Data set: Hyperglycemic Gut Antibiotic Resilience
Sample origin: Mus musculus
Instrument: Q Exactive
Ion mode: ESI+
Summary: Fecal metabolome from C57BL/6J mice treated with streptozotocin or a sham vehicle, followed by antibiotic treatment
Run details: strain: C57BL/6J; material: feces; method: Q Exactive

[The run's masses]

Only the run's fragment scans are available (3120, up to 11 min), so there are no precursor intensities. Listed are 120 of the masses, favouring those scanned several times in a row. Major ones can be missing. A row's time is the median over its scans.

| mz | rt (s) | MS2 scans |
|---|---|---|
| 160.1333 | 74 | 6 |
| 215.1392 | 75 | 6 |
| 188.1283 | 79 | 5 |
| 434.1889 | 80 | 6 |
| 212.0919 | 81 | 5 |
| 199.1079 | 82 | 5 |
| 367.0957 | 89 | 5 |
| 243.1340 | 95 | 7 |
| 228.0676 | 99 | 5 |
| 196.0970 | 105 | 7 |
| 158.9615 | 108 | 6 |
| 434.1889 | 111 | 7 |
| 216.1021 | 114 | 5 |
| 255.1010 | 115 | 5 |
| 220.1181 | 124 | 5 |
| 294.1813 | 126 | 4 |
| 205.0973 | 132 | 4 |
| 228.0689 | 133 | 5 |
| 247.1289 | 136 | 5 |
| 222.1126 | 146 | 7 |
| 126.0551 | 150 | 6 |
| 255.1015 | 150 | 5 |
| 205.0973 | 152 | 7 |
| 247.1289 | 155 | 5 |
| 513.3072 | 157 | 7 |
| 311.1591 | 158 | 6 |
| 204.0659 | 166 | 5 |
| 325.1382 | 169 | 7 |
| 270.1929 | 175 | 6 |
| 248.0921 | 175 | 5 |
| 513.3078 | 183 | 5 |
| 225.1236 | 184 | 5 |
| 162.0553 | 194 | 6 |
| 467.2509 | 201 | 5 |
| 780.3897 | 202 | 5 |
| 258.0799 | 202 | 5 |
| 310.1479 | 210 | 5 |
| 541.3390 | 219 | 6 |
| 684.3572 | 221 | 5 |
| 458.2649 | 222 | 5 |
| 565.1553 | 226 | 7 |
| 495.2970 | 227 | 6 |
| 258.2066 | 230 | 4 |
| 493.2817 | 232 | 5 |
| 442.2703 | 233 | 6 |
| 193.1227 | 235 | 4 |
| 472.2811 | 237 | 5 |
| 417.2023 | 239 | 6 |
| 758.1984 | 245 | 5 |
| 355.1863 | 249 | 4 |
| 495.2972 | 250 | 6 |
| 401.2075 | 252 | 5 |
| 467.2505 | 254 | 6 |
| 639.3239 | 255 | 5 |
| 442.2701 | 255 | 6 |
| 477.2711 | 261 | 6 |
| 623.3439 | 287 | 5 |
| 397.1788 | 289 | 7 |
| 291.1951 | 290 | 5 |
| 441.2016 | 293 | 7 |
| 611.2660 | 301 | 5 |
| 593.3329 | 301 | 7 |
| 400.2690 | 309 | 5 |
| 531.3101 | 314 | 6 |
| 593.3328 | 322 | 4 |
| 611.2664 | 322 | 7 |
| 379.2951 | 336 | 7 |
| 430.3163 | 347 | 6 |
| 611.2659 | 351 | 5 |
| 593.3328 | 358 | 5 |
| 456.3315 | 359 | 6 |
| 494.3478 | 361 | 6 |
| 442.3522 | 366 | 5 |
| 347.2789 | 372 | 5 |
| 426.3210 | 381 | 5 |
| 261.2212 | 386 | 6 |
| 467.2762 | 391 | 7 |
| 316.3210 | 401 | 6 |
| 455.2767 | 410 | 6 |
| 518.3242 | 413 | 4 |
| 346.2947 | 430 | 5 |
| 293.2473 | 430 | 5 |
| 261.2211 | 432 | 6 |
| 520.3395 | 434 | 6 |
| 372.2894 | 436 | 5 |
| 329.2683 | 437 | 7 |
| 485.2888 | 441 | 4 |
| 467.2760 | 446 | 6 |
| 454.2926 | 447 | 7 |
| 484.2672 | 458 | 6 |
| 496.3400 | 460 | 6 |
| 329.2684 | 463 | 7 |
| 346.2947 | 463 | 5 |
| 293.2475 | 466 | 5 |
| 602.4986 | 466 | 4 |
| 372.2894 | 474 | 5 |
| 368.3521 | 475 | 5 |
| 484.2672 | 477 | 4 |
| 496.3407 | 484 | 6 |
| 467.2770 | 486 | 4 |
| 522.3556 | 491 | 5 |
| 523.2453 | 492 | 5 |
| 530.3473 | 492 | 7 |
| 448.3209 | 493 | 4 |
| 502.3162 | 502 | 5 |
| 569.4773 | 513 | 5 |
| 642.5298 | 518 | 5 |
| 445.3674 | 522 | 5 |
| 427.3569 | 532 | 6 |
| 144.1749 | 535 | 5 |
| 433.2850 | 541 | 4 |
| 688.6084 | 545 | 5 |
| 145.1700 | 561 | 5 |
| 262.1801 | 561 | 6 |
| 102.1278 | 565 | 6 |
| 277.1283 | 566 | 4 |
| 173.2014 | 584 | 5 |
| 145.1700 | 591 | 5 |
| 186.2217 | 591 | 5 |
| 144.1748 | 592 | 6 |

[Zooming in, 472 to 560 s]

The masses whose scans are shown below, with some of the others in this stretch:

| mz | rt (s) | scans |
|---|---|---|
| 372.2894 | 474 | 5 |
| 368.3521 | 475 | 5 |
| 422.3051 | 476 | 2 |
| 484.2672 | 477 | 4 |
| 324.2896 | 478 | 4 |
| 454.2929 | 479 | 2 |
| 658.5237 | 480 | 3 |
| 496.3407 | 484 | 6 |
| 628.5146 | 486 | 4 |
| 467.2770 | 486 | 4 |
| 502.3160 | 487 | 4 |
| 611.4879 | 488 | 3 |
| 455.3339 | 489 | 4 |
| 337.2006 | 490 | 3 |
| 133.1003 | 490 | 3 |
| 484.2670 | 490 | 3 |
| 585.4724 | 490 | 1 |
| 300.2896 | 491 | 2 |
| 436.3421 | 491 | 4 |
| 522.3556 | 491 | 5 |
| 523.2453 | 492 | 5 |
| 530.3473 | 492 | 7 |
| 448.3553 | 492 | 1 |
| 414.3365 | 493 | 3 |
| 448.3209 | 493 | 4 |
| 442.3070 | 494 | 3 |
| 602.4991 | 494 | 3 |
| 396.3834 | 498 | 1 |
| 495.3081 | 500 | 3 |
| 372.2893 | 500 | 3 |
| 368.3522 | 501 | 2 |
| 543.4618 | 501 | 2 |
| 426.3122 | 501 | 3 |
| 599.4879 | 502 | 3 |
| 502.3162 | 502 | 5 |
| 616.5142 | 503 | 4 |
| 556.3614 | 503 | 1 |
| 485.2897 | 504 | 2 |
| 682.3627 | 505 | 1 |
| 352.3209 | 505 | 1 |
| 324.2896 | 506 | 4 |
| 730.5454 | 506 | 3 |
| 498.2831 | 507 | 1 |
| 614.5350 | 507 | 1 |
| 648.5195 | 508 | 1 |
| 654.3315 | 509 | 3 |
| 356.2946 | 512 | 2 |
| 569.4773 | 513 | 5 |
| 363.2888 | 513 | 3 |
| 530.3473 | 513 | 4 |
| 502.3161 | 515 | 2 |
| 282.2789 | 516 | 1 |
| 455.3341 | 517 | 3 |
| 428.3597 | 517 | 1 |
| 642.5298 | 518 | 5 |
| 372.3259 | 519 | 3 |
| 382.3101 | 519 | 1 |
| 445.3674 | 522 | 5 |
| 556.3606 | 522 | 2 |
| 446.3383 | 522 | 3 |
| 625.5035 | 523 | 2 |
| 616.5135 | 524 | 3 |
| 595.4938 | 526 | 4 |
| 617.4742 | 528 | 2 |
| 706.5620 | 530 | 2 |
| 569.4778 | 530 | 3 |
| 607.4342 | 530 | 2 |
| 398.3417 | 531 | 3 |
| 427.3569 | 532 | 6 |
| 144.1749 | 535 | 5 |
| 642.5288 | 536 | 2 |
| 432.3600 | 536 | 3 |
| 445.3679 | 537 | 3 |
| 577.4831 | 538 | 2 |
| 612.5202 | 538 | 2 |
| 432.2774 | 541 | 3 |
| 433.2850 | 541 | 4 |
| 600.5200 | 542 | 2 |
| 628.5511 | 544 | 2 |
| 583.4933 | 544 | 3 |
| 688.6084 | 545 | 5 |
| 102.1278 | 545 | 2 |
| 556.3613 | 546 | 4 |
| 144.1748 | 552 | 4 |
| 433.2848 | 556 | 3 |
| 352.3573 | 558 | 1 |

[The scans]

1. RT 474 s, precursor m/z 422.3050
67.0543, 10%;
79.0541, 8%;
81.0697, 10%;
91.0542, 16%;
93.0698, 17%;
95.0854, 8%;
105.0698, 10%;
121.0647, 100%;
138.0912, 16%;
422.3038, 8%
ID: The ion is C28H40NO2+.
Peak formulas, by exact mass:
  m/z 422.3038 C28H40NO2+ precursor
  m/z 138.0912 C8H12NO+
  m/z 121.0647 C8H9O+
  m/z 105.0698 C8H9+
  m/z 95.0854 C7H11+
  m/z 93.0698 C7H9+
  m/z 91.0542 C7H7+
  m/z 81.0697 C6H9+
  m/z 79.0541 C6H7+
  m/z 67.0543 C5H7+

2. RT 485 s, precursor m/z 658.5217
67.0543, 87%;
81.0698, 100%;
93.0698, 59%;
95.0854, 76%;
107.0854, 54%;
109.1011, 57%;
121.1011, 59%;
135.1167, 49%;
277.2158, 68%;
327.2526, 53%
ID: Ion C37H72NO8+, likely [M+NH4]+ of C37H68O8; structure open.
Peak formulas, by exact mass:
  m/z 327.2526 C19H35O4+
  m/z 277.2158 C18H29O2+
  m/z 135.1167 C10H15+
  m/z 121.1011 C9H13+
  m/z 109.1011 C8H13+
  m/z 107.0854 C8H11+
  m/z 95.0854 C7H11+
  m/z 93.0698 C7H9+
  m/z 81.0698 C6H9+
  m/z 67.0543 C5H7+

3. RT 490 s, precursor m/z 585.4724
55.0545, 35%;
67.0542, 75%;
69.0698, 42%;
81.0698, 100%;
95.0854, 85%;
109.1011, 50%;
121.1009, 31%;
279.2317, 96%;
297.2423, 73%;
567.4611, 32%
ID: C34H65O7+ fits the precursor's mass; [M+H]+ of C34H64O7. Structure not assigned.
Peak formulas, by exact mass:
  m/z 567.4611 C34H63O6+ (H2O lost)
  m/z 297.2423 C18H33O3+
  m/z 279.2317 C18H31O2+
  m/z 121.1009 C9H13+
  m/z 109.1011 C8H13+
  m/z 95.0854 C7H11+
  m/z 81.0698 C6H9+
  m/z 69.0698 C5H9+
  m/z 67.0542 C5H7+
  m/z 55.0545 C4H7+

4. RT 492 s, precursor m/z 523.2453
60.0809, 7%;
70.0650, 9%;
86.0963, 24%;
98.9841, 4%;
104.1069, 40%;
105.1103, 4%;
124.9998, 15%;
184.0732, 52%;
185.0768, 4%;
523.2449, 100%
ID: Small ions: 104.1069 C5H14NO+, 86.0963 C5H12N+, 70.0650 C4H8N+, 60.0809 C3H10N+. Commonly read as 104.1069 (choline), 70.0650 (proline immonium), though other structures fit.

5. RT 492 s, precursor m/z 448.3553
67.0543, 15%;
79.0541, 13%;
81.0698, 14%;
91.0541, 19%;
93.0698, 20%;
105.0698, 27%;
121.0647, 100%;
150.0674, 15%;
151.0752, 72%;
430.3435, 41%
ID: Formula candidates: C24H51NO4P+ 0.41. Mass differences fit H2O to 430.3435. Small ions: 121.0647 C8H9O+, 105.0698 C8H9+, 93.0698 C7H9+, 91.0541 C7H7+, 81.0698 C6H9+, 79.0541 C6H7+, 67.0543 C5H7+. Commonly read as 91.0541 (benzyl or tropylium), though other structures fit.

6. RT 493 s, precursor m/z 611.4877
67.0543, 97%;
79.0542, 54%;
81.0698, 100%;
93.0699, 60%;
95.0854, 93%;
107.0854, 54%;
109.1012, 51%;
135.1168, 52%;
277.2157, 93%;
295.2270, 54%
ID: Ion C36H67O7+; neutral C36H66O7, RDBE 4; structure open.
Peak formulas, by exact mass:
  m/z 295.2270 C18H31O3+
  m/z 277.2157 C18H29O2+
  m/z 135.1168 C10H15+
  m/z 109.1012 C8H13+
  m/z 107.0854 C8H11+
  m/z 95.0854 C7H11+
  m/z 93.0699 C7H9+
  m/z 81.0698 C6H9+
  m/z 79.0542 C6H7+
  m/z 67.0543 C5H7+

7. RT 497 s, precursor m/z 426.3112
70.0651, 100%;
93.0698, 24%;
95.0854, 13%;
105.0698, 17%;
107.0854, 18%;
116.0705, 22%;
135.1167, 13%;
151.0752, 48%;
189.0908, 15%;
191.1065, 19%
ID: Best formula C26H39N3O2 as [M+H]+; not identified further.
Peak formulas, by exact mass:
  m/z 191.1065 C12H15O2+
  m/z 189.0908 C12H13O2+
  m/z 151.0752 C9H11O2+
  m/z 135.1167 C10H15+
  m/z 116.0705 C5H10NO2+
  m/z 107.0854 C8H11+
  m/z 105.0698 C8H9+
  m/z 95.0854 C7H11+
  m/z 93.0698 C7H9+
  m/z 70.0651 C4H8N+

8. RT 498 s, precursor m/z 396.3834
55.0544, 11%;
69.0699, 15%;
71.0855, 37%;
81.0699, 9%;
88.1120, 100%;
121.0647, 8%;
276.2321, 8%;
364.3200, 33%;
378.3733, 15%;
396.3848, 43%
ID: Ion C25H50NO2+, likely [M+H]+ of C25H49NO2; structure open. Likely class: Fatty Acyls.
Peak formulas, by exact mass:
  m/z 396.3848 C25H50NO2+ precursor
  m/z 378.3733 C25H48NO+ (H2O lost)
  m/z 121.0647 C8H9O+
  m/z 88.1120 C5H14N+
  m/z 81.0699 C6H9+
  m/z 71.0855 C5H11+
  m/z 69.0699 C5H9+
  m/z 55.0544 C4H7+
Ranked candidates for C25H49NO2 [M+H]+:
  CCCCCNC(=O)CCCCCCCCC=CCCCCCCCCCO (in silico), p=12%
  something else, p=88%

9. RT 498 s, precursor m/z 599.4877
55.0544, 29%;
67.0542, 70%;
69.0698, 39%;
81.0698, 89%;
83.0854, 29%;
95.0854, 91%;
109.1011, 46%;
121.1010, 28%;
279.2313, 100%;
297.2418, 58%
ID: Tentative composition C35H67O7+.
Peak formulas, by exact mass:
  m/z 297.2418 C18H33O3+
  m/z 279.2313 C18H31O2+
  m/z 121.1010 C9H13+
  m/z 109.1011 C8H13+
  m/z 95.0854 C7H11+
  m/z 83.0854 C6H11+
  m/z 81.0698 C6H9+
  m/z 69.0698 C5H9+
  m/z 67.0542 C5H7+
  m/z 55.0544 C4H7+

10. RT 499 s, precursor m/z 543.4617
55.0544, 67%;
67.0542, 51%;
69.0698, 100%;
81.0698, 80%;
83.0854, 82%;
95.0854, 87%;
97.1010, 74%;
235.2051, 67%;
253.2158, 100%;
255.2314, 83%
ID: C32H63O6+ fits the precursor's mass; [M+H]+ of C32H62O6. Structure not assigned.
Peak formulas, by exact mass:
  m/z 255.2314 C16H31O2+
  m/z 253.2158 C16H29O2+
  m/z 235.2051 C16H27O+
  m/z 97.1010 C7H13+
  m/z 95.0854 C7H11+
  m/z 83.0854 C6H11+
  m/z 81.0698 C6H9+
  m/z 69.0698 C5H9+
  m/z 67.0542 C5H7+
  m/z 55.0544 C4H7+

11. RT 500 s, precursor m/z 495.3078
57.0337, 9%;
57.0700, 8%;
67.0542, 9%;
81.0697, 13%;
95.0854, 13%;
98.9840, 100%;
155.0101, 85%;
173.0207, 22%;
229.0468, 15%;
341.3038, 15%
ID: Ion C24H48O8P+, likely [M+H]+ of C24H47O8P; structure open. Likely class: Glycerophospholipids.
Peak formulas, by exact mass:
  m/z 341.3038 C21H41O3+ (C3H7O5P lost)
  m/z 229.0468 C6H14O7P+
  m/z 173.0207 C3H10O6P+
  m/z 155.0101 C3H8O5P+
  m/z 98.9840 H4O4P+
  m/z 95.0854 C7H11+
  m/z 81.0697 C6H9+
  m/z 67.0542 C5H7+
  m/z 57.0700 C4H9+
  m/z 57.0337 C3H5O+

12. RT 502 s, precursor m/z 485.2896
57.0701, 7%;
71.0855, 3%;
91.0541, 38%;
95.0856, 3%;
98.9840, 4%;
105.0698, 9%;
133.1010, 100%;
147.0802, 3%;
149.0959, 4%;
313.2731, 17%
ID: Likely CCCc1ccc(C2OC(C(O)CO)C3OC(c4ccc(CCC)cc4)OC(CCC)C3O2)cc1 (C29H40O6, [M+H]+). Likely class: Benzene and substituted derivatives.
Peak formulas, by exact mass:
  m/z 133.1010 C10H13+
  m/z 105.0698 C8H9+
  m/z 91.0541 C7H7+ benzyl/tropylium
  m/z 57.0701 C4H9+
Ranked candidates for C29H40O6 [M+H]+:
  CCCc1ccc(C2OC(C(O)CO)C3OC(c4ccc(CCC)cc4)OC(CCC)C3O2)cc1, p=85%
  something else, p=15%

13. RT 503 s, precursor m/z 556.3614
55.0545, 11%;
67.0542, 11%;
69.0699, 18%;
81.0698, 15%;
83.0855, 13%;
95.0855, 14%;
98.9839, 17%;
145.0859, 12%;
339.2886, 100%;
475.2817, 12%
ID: Likely the lipid LPG 20:1 (C26H51O9P, [M+NH4]+).
Peak formulas, by exact mass:
  m/z 475.2817 C24H44O7P+
  m/z 339.2886 C21H39O3+
  m/z 145.0859 C7H13O3+
  m/z 98.9839 H4O4P+
  m/z 95.0855 C7H11+
  m/z 83.0855 C6H11+
  m/z 81.0698 C6H9+
  m/z 69.0699 C5H9+
  m/z 67.0542 C5H7+
  m/z 55.0545 C4H7+

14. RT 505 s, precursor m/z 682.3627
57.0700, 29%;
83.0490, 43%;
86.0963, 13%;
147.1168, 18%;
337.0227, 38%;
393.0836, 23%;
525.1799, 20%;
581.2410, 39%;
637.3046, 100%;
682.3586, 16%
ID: Formula candidates: C35H56NO10S+ 0.25. Mass differences fit C2H7N to 637.3046. Small ions: 147.1168 C11H15+, 86.0963 C5H12N+, 83.0490 C5H7O+, 57.0700 C4H9+.

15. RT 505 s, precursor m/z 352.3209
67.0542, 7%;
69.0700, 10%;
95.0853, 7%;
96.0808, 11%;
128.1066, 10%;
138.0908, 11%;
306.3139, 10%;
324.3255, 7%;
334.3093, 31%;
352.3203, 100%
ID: The ion is C22H42NO2+.
Peak formulas, by exact mass:
  m/z 352.3203 C22H42NO2+ precursor
  m/z 334.3093 C22H40NO+ (H2O lost)
  m/z 324.3255 C21H42NO+ (CO lost)
  m/z 306.3139 C21H40N+ (CH2O2 lost)
  m/z 138.0908 C8H12NO+
  m/z 128.1066 C7H14NO+
  m/z 96.0808 C6H10N+
  m/z 95.0853 C7H11+
  m/z 69.0700 C5H9+
  m/z 67.0542 C5H7+

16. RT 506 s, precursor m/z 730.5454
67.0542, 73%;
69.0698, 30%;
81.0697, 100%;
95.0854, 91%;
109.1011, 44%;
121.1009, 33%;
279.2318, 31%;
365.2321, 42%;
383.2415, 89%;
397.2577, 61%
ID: Ion C40H76NO10+, likely [M+NH4]+ of C40H72O10; structure open.
Peak formulas, by exact mass:
  m/z 397.2577 C22H37O6+
  m/z 383.2415 C21H35O6+
  m/z 365.2321 C21H33O5+
  m/z 279.2318 C18H31O2+
  m/z 121.1009 C9H13+
  m/z 109.1011 C8H13+
  m/z 95.0854 C7H11+
  m/z 81.0697 C6H9+
  m/z 69.0698 C5H9+
  m/z 67.0542 C5H7+

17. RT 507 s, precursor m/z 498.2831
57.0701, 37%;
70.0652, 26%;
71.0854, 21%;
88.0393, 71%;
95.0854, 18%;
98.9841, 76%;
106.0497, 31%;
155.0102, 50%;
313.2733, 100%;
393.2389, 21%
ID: A weak lead: LPS 16:0, C22H44NO9P, [M+H]+.
Peak formulas, by exact mass:
  m/z 393.2389 C19H38O6P+ (C3H7NO3 lost)
  m/z 313.2733 C19H37O3+ (C3H8NO6P lost)
  m/z 155.0102 C3H8O5P+
  m/z 106.0497 C3H8NO3+
  m/z 98.9841 H4O4P+
  m/z 95.0854 C7H11+
  m/z 88.0393 C3H6NO2+
  m/z 71.0854 C5H11+
  m/z 70.0652 C4H8N+
  m/z 57.0701 C4H9+

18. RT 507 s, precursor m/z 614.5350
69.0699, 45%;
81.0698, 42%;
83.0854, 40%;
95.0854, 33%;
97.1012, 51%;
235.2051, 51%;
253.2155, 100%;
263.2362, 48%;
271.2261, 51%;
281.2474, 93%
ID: Tentative composition C36H72NO6+.
Peak formulas, by exact mass:
  m/z 281.2474 C18H33O2+
  m/z 271.2261 C16H31O3+
  m/z 263.2362 C18H31O+
  m/z 253.2155 C16H29O2+
  m/z 235.2051 C16H27O+
  m/z 97.1012 C7H13+
  m/z 95.0854 C7H11+
  m/z 83.0854 C6H11+
  m/z 81.0698 C6H9+
  m/z 69.0699 C5H9+

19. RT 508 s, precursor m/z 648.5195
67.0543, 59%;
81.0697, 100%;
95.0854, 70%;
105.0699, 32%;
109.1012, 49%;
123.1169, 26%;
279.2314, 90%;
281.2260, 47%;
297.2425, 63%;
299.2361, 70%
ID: Ion C39H70NO6+, likely [M+NH4]+ of C39H66O6; structure open.
Peak formulas, by exact mass:
  m/z 299.2361 C21H31O+
  m/z 297.2425 C18H33O3+
  m/z 281.2260 C21H29+
  m/z 279.2314 C18H31O2+
  m/z 123.1169 C9H15+
  m/z 109.1012 C8H13+
  m/z 105.0699 C8H9+
  m/z 95.0854 C7H11+
  m/z 81.0697 C6H9+
  m/z 67.0543 C5H7+

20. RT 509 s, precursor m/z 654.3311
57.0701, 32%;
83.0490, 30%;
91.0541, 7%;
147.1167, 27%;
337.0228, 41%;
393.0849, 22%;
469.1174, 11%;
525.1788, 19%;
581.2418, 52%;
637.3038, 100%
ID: Tentatively CC(C)(C)c1ccc(OP2(=O)OCC3(CO2)COP(=O)(Oc2ccc(C(C)(C)C)cc2C(C)(C)C)OC3)c(C(C)(C)C)c1 (C33H50O8P2, [M+NH4]+).
Peak formulas, by exact mass:
  m/z 637.3038 C33H51O8P2+ (NH3 lost)
  m/z 581.2418 C29H43O8P2+ (C4H11N lost)
  m/z 525.1788 C25H35O8P2+ (C8H19N lost)
  m/z 469.1174 C21H27O8P2+ (C12H27N lost)
  m/z 393.0849 C15H23O8P2+
  m/z 337.0228 C11H15O8P2+
  m/z 147.1167 C11H15+
  m/z 91.0541 C7H7+
  m/z 83.0490 C5H7O+
  m/z 57.0701 C4H9+
Ranked candidates for C33H50O8P2 [M+NH4]+:
  CC(C)(C)c1ccc(OP2(=O)OCC3(CO2)COP(=O)(Oc2ccc(C(C)(C)C)cc2C(C)(C)C)OC3)c(C(C)(C)C)c1, p=51%
  something else, p=49%

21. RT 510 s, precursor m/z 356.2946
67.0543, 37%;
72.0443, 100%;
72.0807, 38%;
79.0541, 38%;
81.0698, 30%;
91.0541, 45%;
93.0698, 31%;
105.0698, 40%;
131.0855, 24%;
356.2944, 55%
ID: A weak lead: FA 22:6 amide of dimethylamine, C24H37NO, [M+H]+.
Peak formulas, by exact mass:
  m/z 356.2944 C24H38NO+ precursor
  m/z 131.0855 C10H11+
  m/z 105.0698 C8H9+
  m/z 93.0698 C7H9+
  m/z 91.0541 C7H7+
  m/z 81.0698 C6H9+
  m/z 79.0541 C6H7+
  m/z 72.0807 C4H10N+
  m/z 72.0443 C3H6NO+
  m/z 67.0543 C5H7+

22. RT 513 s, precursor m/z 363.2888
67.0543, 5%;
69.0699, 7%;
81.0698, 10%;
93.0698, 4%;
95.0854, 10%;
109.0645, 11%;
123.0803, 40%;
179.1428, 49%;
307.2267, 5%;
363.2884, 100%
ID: [M+H]+ of C23H38O3; a weak lead is methyl 11-(3,4-dimethyl-5-pentylfuran-2-yl)undec-10-enoate, CCCCCc1oc(C=CCCCCCCCCC(=O)OC)c(C)c1C or something close to it. Likely class: Fatty Acyls.
Peak formulas, by exact mass:
  m/z 363.2884 C23H39O3+ precursor
  m/z 307.2267 C19H31O3+ (C4H8 lost)
  m/z 179.1428 C12H19O+ (C11H20O2 lost)
  m/z 123.0803 C8H11O+
  m/z 109.0645 C7H9O+
  m/z 95.0854 C7H11+
  m/z 93.0698 C7H9+
  m/z 81.0698 C6H9+
  m/z 69.0699 C5H9+
  m/z 67.0543 C5H7+

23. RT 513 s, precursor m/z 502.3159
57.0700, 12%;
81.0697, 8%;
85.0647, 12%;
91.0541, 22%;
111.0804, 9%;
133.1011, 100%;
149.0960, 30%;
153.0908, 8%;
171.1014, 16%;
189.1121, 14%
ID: Likely CCCc1ccc(C2OC(C(O)CO)C3OC(c4ccc(CCC)cc4)OC(CCC)C3O2)cc1 (C29H40O6, [M+NH4]+).
Peak formulas, by exact mass:
  m/z 189.1121 C9H17O4+
  m/z 171.1014 C9H15O3+
  m/z 153.0908 C9H13O2+
  m/z 149.0960 C10H13O+
  m/z 133.1011 C10H13+
  m/z 111.0804 C7H11O+
  m/z 91.0541 C7H7+ benzyl/tropylium
  m/z 85.0647 C5H9O+
  m/z 81.0697 C6H9+
  m/z 57.0700 C4H9+
Ranked candidates for C29H40O6 [M+NH4]+:
  CCCc1ccc(C2OC(C(O)CO)C3OC(c4ccc(CCC)cc4)OC(CCC)C3O2)cc1, p=80%
  something else, p=20%

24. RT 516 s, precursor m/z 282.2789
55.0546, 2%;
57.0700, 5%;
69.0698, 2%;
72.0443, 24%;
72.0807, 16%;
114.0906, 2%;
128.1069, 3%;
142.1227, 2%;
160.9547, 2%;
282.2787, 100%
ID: Ion C18H36NO+, likely [M+H]+ of C18H35NO; structure open.
Peak formulas, by exact mass:
  m/z 282.2787 C18H36NO+ precursor
  m/z 142.1227 C8H16NO+ (C10H20 lost)
  m/z 128.1069 C7H14NO+ (C11H22 lost)
  m/z 114.0906 C6H12NO+ (C12H24 lost)
  m/z 72.0807 C4H10N+
  m/z 72.0443 C3H6NO+
  m/z 69.0698 C5H9+
  m/z 57.0700 C4H9+
  m/z 55.0546 C4H7+

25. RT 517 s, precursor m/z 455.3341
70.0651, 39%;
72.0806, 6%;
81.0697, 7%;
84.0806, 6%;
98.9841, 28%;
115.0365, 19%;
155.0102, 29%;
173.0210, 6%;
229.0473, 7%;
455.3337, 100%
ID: Small ions: 84.0806 C5H10N+, 81.0697 C6H9+, 72.0806 C4H10N+, 70.0651 C4H8N+. Commonly read as 84.0806 (lysine or pipecolate immonium), 70.0651 (proline immonium), though other structures fit.

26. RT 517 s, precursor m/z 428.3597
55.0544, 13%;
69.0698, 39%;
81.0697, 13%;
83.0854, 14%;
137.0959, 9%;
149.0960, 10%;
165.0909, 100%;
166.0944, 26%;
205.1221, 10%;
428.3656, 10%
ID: Tentative composition C29H47O2+. What was isolated is the M+1 isotope of that ion.

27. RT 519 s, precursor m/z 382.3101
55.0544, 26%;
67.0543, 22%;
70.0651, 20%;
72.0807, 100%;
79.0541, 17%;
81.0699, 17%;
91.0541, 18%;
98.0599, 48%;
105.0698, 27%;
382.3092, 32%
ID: A weak lead: FA 22:6 amide of pyrrolidine, C26H39NO, [M+H]+.
Peak formulas, by exact mass:
  m/z 382.3092 C26H40NO+ precursor
  m/z 105.0698 C8H9+
  m/z 98.0599 C5H8NO+
  m/z 91.0541 C7H7+
  m/z 81.0699 C6H9+
  m/z 79.0541 C6H7+
  m/z 72.0807 C4H10N+
  m/z 70.0651 C4H8N+
  m/z 67.0543 C5H7+
  m/z 55.0544 C4H7+

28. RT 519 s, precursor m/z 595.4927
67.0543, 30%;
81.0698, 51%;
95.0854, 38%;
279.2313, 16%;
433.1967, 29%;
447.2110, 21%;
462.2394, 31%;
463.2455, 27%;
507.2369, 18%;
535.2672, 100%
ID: Small ions: 95.0854 C7H11+, 81.0698 C6H9+, 67.0543 C5H7+.

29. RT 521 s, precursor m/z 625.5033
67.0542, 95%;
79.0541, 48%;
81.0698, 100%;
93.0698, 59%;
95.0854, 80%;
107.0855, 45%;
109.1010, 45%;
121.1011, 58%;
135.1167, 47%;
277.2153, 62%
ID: Small ions: 135.1167 C10H15+, 121.1011 C9H13+, 109.1010 C8H13+, 107.0855 C8H11+, 95.0854 C7H11+, 93.0698 C7H9+, 81.0698 C6H9+, 79.0541 C6H7+, 67.0542 C5H7+.

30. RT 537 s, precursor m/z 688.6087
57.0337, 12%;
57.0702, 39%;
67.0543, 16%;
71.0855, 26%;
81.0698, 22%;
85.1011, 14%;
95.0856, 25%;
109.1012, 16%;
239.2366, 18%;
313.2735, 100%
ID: The ion is C40H82NO7+. Likely class: Glycerolipids.
Peak formulas, by exact mass:
  m/z 313.2735 C19H37O3+
  m/z 239.2366 C16H31O+
  m/z 109.1012 C8H13+
  m/z 95.0856 C7H11+
  m/z 85.1011 C6H13+
  m/z 81.0698 C6H9+
  m/z 71.0855 C5H11+
  m/z 67.0543 C5H7+
  m/z 57.0702 C4H9+
  m/z 57.0337 C3H5O+

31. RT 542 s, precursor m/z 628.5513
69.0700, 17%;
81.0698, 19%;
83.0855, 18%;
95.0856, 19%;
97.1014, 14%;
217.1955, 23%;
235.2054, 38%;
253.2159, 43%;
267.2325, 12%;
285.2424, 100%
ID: Tentative composition C37H74NO6+.
Peak formulas, by exact mass:
  m/z 285.2424 C17H33O3+
  m/z 267.2325 C17H31O2+
  m/z 253.2159 C16H29O2+
  m/z 235.2054 C16H27O+
  m/z 217.1955 C16H25+
  m/z 97.1014 C7H13+
  m/z 95.0856 C7H11+
  m/z 83.0855 C6H11+
  m/z 81.0698 C6H9+
  m/z 69.0700 C5H9+

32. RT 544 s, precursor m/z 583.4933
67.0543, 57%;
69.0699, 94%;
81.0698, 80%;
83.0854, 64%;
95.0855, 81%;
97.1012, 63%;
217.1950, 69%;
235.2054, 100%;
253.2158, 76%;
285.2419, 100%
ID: The ion is C35H67O6+. Another ion of the same compound would help confirm this.
Peak formulas, by exact mass:
  m/z 285.2419 C17H33O3+
  m/z 253.2158 C16H29O2+
  m/z 235.2054 C16H27O+
  m/z 217.1950 C16H25+
  m/z 97.1012 C7H13+
  m/z 95.0855 C7H11+
  m/z 83.0854 C6H11+
  m/z 81.0698 C6H9+
  m/z 69.0699 C5H9+
  m/z 67.0543 C5H7+

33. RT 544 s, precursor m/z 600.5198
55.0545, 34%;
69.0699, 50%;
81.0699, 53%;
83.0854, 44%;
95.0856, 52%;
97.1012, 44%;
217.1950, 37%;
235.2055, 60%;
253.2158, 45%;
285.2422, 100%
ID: Ion C35H70NO6+, likely [M+NH4]+ of C35H66O6; structure open.
Peak formulas, by exact mass:
  m/z 285.2422 C17H33O3+
  m/z 253.2158 C16H29O2+
  m/z 235.2055 C16H27O+
  m/z 217.1950 C16H25+
  m/z 97.1012 C7H13+
  m/z 95.0856 C7H11+
  m/z 83.0854 C6H11+
  m/z 81.0699 C6H9+
  m/z 69.0699 C5H9+
  m/z 55.0545 C4H7+

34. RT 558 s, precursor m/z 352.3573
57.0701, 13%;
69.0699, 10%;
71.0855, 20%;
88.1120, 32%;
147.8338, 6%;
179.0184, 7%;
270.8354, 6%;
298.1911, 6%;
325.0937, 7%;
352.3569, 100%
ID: The ion is C23H46NO+.
Peak formulas, by exact mass:
  m/z 352.3569 C23H46NO+ precursor
  m/z 88.1120 C5H14N+
  m/z 71.0855 C5H11+
  m/z 69.0699 C5H9+
  m/z 57.0701 C4H9+

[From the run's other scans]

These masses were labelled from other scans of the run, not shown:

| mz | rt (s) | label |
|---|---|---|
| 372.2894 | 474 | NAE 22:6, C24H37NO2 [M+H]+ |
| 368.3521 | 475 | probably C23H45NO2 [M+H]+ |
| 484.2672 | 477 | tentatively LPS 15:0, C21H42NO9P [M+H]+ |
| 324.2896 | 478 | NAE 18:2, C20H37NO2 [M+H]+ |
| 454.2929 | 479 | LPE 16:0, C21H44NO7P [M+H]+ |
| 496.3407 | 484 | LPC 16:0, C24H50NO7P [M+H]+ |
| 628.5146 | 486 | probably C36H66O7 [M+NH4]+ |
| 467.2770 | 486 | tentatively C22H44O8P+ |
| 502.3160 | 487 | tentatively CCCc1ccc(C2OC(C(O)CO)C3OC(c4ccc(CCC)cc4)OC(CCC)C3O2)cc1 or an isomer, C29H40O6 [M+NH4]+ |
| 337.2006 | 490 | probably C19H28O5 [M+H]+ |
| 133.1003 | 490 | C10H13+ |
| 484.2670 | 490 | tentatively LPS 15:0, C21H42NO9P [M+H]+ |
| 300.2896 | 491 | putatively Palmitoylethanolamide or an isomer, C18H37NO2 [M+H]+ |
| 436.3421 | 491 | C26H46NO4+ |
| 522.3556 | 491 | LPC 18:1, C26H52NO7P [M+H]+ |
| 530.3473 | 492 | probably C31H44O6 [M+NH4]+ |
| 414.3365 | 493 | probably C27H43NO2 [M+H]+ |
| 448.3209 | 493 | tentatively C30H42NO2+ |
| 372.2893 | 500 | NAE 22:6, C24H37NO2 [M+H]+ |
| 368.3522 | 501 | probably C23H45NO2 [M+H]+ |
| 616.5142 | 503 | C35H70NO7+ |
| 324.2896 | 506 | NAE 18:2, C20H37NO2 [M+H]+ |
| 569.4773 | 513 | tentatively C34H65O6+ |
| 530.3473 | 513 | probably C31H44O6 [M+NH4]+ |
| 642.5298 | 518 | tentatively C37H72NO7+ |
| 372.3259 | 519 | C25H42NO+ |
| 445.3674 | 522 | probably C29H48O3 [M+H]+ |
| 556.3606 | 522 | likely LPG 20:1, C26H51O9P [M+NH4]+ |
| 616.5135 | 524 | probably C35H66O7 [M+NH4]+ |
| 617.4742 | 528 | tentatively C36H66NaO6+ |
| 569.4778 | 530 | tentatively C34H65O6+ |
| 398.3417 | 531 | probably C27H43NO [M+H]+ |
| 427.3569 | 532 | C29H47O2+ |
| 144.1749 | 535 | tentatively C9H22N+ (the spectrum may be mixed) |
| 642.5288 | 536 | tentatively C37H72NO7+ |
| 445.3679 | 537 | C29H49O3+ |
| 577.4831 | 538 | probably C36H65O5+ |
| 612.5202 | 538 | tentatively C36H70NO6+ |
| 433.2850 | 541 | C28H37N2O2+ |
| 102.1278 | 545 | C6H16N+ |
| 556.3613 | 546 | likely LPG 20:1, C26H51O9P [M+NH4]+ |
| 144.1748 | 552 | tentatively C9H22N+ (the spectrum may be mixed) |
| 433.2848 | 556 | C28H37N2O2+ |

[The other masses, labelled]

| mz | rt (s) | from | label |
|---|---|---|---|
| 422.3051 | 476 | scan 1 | C28H40NO2+ |
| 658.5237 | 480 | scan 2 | probably C37H68O8 [M+NH4]+ |
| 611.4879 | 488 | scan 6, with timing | probably [M+H]+ of the molecule that gives 628.5146 (C36H66O7) |
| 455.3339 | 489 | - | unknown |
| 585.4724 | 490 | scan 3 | probably C34H64O7 [M+H]+ |
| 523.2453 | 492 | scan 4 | unknown |
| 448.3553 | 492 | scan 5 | unknown |
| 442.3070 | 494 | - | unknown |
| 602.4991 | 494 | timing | probably [M+NH4]+ of the molecule that gives 585.4724 (C34H64O7) |
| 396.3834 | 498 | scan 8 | probably C25H49NO2 [M+H]+ |
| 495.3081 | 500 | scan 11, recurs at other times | probably C24H47O8P [M+H]+ (perhaps background, or a peak's tail) |
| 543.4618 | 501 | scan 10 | probably C32H62O6 [M+H]+ |
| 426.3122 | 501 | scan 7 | probably C26H39N3O2 [M+H]+ |
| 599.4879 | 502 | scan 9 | tentatively C35H67O7+ |
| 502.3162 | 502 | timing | probably [M+NH4]+ of the molecule that gives 485.2897 (C29H40O6) |
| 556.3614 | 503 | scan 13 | likely LPG 20:1, C26H51O9P [M+NH4]+ |
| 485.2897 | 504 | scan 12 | likely CCCc1ccc(C2OC(C(O)CO)C3OC(c4ccc(CCC)cc4)OC(CCC)C3O2)cc1, C29H40O6 [M+H]+ |
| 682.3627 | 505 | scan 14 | unknown |
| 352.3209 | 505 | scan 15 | C22H42NO2+ |
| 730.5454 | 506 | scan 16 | probably C40H72O10 [M+NH4]+ |
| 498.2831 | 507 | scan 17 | tentatively LPS 16:0, C22H44NO9P [M+H]+ |
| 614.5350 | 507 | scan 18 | tentatively C36H72NO6+ |
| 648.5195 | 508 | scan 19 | probably C39H66O6 [M+NH4]+ |
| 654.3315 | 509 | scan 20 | tentatively CC(C)(C)c1ccc(OP2(=O)OCC3(CO2)COP(=O)(Oc2ccc(C(C)(C)C)cc2C(C)(C)C)OC3)c(C(C)(C)C)c1, C33H50O8P2 [M+NH4]+, usually a lab contaminant |
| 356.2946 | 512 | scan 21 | tentatively FA 22:6 amide of dimethylamine, C24H37NO [M+H]+ |
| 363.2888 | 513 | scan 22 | tentatively methyl 11-(3,4-dimethyl-5-pentylfuran-2-yl)undec-10-enoate or an isomer, C23H38O3 [M+H]+ |
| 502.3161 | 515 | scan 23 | likely CCCc1ccc(C2OC(C(O)CO)C3OC(c4ccc(CCC)cc4)OC(CCC)C3O2)cc1, C29H40O6 [M+NH4]+ |
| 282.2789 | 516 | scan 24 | probably C18H35NO [M+H]+ |
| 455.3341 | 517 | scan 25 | unknown |
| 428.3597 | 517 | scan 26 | perhaps an isotope peak of C29H47O2+ |
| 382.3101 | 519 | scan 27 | tentatively FA 22:6 amide of pyrrolidine, C26H39NO [M+H]+ |
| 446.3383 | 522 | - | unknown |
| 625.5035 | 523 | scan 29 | unknown |
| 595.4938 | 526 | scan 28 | unknown |
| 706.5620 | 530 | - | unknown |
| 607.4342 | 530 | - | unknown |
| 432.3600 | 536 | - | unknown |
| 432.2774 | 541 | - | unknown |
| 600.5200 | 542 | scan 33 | probably C35H66O6 [M+NH4]+ |
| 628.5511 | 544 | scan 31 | tentatively C37H74NO6+ |
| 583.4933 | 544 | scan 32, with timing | probably [M+H]+ of the molecule that gives 600.5200 (C35H66O6) |
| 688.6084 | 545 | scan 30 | C40H82NO7+ |
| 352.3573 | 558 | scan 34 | C23H46NO+ |

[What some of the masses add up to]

- At 486 s, 2 masses probably come from one molecule, C36H66O7: 628.5146 [M+NH4]+ and 611.4879 [M+H]+.
- At 490 s, 2 masses probably come from one molecule, C34H64O7: 585.4724 [M+H]+ and 602.4991 [M+NH4]+.
- At 504 s, 2 masses probably come from one molecule, likely CCCc1ccc(C2OC(C(O)CO)C3OC(c4ccc(CCC)cc4)OC(CCC)C3O2)cc1 (C29H40O6): 485.2897 [M+H]+ and 502.3162 [M+NH4]+.
- At 542 s, 2 masses probably come from one molecule, C35H66O6: 600.5200 [M+NH4]+ and 583.4933 [M+H]+.